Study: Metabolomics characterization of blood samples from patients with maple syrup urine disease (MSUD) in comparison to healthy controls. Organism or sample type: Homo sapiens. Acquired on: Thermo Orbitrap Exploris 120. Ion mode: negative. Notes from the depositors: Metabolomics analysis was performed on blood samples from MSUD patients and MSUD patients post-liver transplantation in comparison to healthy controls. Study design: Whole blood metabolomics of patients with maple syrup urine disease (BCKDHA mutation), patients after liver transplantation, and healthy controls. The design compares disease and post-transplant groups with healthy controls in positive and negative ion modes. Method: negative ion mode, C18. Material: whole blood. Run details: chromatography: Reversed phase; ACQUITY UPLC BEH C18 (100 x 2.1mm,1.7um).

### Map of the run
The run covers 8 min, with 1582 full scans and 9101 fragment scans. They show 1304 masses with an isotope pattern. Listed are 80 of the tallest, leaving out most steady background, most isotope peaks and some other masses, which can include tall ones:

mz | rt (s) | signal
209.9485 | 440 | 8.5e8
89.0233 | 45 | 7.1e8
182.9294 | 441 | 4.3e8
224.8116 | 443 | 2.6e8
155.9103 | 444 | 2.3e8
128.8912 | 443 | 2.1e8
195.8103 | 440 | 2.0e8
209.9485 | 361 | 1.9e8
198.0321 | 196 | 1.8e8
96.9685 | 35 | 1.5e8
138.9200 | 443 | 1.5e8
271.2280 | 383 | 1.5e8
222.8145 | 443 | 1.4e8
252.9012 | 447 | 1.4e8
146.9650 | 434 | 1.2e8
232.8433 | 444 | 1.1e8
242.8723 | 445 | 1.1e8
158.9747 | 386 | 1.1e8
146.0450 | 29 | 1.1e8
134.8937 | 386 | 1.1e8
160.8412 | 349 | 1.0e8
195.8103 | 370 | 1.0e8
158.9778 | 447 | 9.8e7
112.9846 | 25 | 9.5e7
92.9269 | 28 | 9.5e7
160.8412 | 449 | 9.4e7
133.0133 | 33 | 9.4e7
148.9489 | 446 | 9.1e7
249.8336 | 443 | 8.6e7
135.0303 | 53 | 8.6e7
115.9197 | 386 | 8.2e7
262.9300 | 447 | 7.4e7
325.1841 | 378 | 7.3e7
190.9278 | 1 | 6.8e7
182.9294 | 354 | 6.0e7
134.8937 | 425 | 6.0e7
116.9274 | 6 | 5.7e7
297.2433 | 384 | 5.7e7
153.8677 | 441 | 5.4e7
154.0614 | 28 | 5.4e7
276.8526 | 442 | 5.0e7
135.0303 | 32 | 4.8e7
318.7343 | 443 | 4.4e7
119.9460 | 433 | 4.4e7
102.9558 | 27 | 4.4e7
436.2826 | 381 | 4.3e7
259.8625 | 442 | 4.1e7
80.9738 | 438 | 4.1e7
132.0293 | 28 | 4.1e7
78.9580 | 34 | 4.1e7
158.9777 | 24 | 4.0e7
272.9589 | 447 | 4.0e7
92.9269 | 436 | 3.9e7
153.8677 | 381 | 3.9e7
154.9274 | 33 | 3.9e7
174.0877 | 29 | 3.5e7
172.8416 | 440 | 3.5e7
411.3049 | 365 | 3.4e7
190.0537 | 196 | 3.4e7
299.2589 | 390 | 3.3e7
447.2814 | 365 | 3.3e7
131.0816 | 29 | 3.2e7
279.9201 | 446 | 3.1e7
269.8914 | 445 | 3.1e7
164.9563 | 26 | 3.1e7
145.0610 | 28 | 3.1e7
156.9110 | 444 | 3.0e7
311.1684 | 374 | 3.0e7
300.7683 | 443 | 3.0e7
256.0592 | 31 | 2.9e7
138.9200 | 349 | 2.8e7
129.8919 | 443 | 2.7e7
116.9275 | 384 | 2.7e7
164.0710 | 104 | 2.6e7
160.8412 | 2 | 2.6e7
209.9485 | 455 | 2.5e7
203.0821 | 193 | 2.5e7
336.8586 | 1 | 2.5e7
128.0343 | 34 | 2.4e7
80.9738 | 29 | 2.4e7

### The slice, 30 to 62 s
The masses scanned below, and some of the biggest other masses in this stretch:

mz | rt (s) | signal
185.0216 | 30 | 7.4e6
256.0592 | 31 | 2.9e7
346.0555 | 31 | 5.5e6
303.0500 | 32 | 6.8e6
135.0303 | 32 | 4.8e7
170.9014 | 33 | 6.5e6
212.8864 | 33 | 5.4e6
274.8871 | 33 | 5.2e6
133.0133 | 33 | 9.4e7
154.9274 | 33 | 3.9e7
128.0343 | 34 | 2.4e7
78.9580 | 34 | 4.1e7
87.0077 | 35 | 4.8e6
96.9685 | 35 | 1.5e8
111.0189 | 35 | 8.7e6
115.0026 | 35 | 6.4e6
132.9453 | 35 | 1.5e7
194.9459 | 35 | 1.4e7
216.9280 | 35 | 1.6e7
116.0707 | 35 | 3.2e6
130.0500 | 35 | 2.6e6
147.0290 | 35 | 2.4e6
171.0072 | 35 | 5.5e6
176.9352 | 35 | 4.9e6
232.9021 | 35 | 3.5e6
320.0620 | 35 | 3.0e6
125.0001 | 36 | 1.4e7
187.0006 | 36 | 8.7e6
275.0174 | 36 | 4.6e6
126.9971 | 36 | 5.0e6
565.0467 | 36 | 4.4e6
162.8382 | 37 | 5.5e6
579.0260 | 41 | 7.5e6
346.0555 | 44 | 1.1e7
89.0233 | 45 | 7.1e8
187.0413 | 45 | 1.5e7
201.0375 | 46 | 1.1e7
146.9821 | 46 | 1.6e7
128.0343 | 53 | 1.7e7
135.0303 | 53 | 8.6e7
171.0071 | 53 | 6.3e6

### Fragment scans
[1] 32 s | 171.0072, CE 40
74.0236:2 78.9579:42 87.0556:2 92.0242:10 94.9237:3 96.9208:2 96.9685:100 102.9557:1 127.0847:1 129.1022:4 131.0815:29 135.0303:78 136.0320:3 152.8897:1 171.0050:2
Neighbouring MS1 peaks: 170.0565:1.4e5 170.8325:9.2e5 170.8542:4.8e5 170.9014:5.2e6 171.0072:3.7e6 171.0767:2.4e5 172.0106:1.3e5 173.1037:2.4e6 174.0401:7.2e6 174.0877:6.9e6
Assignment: Tentative composition C5H4ClN4O-. Another ion of the same compound would help confirm this. Some main peaks are unassigned, so the spectrum may be mixed. The spectrum may be mixed.

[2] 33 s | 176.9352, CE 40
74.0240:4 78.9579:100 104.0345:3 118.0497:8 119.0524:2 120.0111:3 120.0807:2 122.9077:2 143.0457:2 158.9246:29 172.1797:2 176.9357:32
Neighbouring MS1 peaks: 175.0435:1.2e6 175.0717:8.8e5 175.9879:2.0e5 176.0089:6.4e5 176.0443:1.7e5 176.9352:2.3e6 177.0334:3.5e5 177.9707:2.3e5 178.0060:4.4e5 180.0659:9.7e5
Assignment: Losses from the precursor: H2O to 158.9246, H3PO4 to 78.9579.

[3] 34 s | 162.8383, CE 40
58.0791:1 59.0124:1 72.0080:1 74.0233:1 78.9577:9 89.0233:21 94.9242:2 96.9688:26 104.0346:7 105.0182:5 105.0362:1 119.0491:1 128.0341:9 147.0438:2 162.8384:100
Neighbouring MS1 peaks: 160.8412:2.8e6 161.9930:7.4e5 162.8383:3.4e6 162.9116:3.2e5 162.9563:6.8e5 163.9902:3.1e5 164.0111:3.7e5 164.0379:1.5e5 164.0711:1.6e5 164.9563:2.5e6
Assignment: No annotation.

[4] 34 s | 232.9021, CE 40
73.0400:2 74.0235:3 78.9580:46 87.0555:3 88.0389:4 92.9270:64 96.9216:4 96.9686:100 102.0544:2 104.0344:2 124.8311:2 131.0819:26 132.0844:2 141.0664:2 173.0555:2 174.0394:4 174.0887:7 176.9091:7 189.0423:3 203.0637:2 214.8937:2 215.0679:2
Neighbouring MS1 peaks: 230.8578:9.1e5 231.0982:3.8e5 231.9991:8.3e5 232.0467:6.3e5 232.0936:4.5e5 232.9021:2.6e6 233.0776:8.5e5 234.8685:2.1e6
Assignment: Reads as inorganic or metal-containing ion. Confidence 0.80.

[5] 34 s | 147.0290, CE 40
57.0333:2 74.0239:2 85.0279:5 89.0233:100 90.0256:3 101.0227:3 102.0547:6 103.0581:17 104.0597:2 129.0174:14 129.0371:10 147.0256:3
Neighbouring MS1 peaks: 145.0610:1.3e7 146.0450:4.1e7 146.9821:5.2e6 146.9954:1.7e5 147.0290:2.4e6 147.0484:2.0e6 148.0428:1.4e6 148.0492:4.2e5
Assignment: Tentative composition C5H7O5-. This spectrum alone may not be enough to confirm it. Confidence 0.53. The spectrum may be mixed.
Peak assignments:
- 85.0279 C4H5O2- (loss of CH2O3)
- 89.0233 C3H5O3- (loss of C2H2O2)
- 129.0174 C5H5O4- (loss of H2O)

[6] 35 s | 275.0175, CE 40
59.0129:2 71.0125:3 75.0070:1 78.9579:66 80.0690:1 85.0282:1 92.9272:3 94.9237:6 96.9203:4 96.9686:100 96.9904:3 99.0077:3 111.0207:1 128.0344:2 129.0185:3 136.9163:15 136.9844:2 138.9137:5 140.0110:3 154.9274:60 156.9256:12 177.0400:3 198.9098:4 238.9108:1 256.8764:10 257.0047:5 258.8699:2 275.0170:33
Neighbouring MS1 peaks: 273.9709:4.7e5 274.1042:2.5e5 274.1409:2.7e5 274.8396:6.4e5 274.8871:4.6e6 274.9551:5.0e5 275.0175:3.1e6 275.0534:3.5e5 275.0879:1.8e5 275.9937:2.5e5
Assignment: The ion is C6H12O10P-. Confidence 1.00. Likely class: Organooxygen compounds.
Peak assignments:
- 78.9579 O3P- (loss of C6H12O7)
- 96.9686 H2O4P- (loss of C6H10O6)
- 257.0047 C6H10O9P- (loss of H2O)
- 275.0170 C6H12O10P- (precursor)

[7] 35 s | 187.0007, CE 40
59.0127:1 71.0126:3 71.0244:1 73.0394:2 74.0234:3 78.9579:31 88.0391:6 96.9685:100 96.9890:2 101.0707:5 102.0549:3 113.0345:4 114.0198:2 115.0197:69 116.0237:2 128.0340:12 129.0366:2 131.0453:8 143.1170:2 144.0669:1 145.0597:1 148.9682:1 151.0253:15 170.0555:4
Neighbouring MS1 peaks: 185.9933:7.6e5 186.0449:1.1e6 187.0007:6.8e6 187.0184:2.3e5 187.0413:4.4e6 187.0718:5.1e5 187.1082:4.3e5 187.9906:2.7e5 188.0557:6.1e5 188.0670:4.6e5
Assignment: No annotation.

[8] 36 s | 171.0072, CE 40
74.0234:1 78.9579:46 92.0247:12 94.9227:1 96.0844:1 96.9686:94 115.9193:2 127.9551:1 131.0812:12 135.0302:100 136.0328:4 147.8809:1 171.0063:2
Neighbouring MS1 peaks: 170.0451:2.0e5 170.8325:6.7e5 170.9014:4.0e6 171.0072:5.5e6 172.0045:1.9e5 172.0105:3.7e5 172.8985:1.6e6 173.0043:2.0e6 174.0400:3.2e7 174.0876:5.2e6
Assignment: The ion is C5H4ClN4O-. Another ion of the same compound would help confirm this. Some main peaks are unassigned, so the spectrum may be mixed.

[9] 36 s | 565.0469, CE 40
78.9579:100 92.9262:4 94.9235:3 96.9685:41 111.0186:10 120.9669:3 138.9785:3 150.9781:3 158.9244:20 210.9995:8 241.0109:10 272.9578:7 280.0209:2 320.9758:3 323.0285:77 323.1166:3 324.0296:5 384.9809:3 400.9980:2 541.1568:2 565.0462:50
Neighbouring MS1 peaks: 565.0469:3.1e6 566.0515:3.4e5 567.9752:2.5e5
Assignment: C15H24N2O17P2, seen as [M-H]-. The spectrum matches Uridine diphosphate glucose, c1cn(C2OC(COP(=O)(O)OP(=O)(O)OC3OC(CO)C(O)C(O)C3O)C(O)C2O)c(=O)nc1O (MSI level 2). Regioisomers cannot be ruled out by MS2. (Nucleosides, nucleotides, and analogues / Pyrimidine nucleotides).
Peak assignments:
- 78.9579 O3P-
- 96.9685 H2O4P-
- 111.0186 C4H3N2O2-
- 138.9785 C2H4O5P-
- 150.9781 C3H4O5P-
- 210.9995 C5H8O7P-
- 241.0109 C6H10O8P-
- 280.0209 C8H11NO8P-
- 320.9758 C6H11O11P2-
- 323.0285 C7H17O10P2-
- 384.9809 C9H11N2O11P2- (loss of C6H12O6)
- 565.0462 C15H23N2O17P2- (precursor)

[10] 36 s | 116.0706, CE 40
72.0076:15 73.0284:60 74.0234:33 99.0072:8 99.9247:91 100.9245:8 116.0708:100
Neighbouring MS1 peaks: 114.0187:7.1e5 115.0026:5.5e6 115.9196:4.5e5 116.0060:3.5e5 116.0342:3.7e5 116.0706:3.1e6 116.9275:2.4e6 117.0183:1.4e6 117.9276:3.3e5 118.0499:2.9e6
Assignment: Ion C5H10NO2-, likely [M-H]- of C5H11NO2; structure open.

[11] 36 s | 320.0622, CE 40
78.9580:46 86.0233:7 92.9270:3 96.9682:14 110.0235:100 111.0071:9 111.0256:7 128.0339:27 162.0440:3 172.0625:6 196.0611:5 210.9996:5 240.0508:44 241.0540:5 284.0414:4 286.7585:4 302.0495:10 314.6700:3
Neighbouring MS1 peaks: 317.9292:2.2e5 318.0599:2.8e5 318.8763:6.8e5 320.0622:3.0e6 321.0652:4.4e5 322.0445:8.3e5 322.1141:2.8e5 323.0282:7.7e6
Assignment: No confident match or formula.

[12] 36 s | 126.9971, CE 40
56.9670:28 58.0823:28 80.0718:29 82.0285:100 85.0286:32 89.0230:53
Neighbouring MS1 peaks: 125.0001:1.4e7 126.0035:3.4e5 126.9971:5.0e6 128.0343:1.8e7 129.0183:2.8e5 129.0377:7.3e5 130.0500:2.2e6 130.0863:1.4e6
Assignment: Tentative composition C4H3N2OS-. Some main peaks are unassigned, so the spectrum may be mixed.

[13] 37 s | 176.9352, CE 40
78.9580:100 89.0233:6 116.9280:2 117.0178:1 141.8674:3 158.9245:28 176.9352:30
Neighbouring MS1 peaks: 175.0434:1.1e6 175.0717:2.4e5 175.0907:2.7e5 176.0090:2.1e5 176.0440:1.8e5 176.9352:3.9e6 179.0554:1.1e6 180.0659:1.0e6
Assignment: Losses from the precursor: H2O to 158.9245, H3PO4 to 78.9580.

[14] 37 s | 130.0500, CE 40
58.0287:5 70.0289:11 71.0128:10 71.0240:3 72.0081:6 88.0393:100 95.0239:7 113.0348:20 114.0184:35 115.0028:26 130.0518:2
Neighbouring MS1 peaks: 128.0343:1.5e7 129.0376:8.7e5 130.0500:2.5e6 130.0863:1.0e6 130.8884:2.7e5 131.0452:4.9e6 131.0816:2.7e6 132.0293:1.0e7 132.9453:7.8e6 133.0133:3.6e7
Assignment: The ion is C5H8NO3-. Confidence 0.91.
Peak assignments:
- 58.0287 C2H4NO- (loss of C3H4O2)
- 70.0289 C3H4NO- (loss of C2H4O2)
- 71.0128 C3H3O2- (loss of C2H5NO)
- 72.0081 C2H2NO2- (loss of C3H6O)
- 88.0393 C3H6NO2- (loss of C2H2O)
- 114.0184 C4H4NO3- (loss of CH4)

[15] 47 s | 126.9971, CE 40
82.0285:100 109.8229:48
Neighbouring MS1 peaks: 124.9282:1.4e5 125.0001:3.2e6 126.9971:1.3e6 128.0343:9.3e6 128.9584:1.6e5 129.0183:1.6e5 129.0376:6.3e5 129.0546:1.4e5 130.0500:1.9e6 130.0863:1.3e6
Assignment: Tentative composition C4H3N2OS-. This scan alone may not settle the call. Some main peaks are unassigned, so the spectrum may be mixed.

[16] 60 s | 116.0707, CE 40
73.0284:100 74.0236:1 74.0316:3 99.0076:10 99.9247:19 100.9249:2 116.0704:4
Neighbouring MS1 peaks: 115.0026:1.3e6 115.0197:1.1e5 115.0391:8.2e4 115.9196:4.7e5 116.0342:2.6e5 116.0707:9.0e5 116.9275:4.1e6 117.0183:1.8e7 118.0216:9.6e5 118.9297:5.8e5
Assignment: Ion C5H10NO2-, likely [M-H]- of C5H11NO2; structure open. Confidence 0.81.
Peak assignments:
- 73.0284 C3H5O2- (loss of C2H5N)
- 116.0704 C5H10NO2- (precursor)

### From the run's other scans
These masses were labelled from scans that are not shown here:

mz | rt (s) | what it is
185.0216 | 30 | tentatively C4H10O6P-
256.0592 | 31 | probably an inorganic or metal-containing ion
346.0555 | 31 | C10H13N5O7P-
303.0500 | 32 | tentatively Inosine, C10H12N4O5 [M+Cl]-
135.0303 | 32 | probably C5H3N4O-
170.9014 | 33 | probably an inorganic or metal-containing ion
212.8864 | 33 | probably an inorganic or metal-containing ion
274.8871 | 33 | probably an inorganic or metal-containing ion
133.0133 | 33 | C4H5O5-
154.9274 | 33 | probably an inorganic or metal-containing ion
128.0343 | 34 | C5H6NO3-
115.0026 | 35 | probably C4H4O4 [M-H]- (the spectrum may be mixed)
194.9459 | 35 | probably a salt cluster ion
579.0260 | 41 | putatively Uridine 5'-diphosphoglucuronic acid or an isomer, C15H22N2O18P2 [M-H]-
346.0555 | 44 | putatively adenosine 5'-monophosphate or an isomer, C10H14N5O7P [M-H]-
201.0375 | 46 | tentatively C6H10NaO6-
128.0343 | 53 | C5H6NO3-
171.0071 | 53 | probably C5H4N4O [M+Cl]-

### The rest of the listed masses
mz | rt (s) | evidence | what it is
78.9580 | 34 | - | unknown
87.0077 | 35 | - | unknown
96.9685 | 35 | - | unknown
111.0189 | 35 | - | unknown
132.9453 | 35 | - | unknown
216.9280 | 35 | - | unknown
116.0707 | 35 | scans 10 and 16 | probably C5H11NO2 [M-H]-
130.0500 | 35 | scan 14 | C5H8NO3-
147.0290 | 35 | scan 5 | tentatively C5H7O5- (the spectrum may be mixed)
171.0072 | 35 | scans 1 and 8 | tentatively C5H4ClN4O- (the spectrum may be mixed)
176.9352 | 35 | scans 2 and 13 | unknown
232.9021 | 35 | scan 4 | probably an inorganic or metal-containing ion
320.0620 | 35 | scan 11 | unknown
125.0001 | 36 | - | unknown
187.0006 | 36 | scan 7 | unknown
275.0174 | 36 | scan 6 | C6H12O10P-
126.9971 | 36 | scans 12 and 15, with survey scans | probably an isotope peak of 125.0001, and not the ion that its scan alone suggests
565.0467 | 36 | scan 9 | putatively Uridine diphosphate glucose or an isomer, C15H24N2O17P2 [M-H]-
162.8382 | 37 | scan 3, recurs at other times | unknown (perhaps background, or a peak's tail)
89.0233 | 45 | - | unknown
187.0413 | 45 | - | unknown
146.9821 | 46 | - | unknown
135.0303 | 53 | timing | probably [M-H]- of the molecule that gives 171.0071 (C5H4N4O)

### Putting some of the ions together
- At 53 s, 2 masses probably come from one molecule, C5H4N4O: 171.0071 [M+Cl]- and 135.0303 [M-H]-.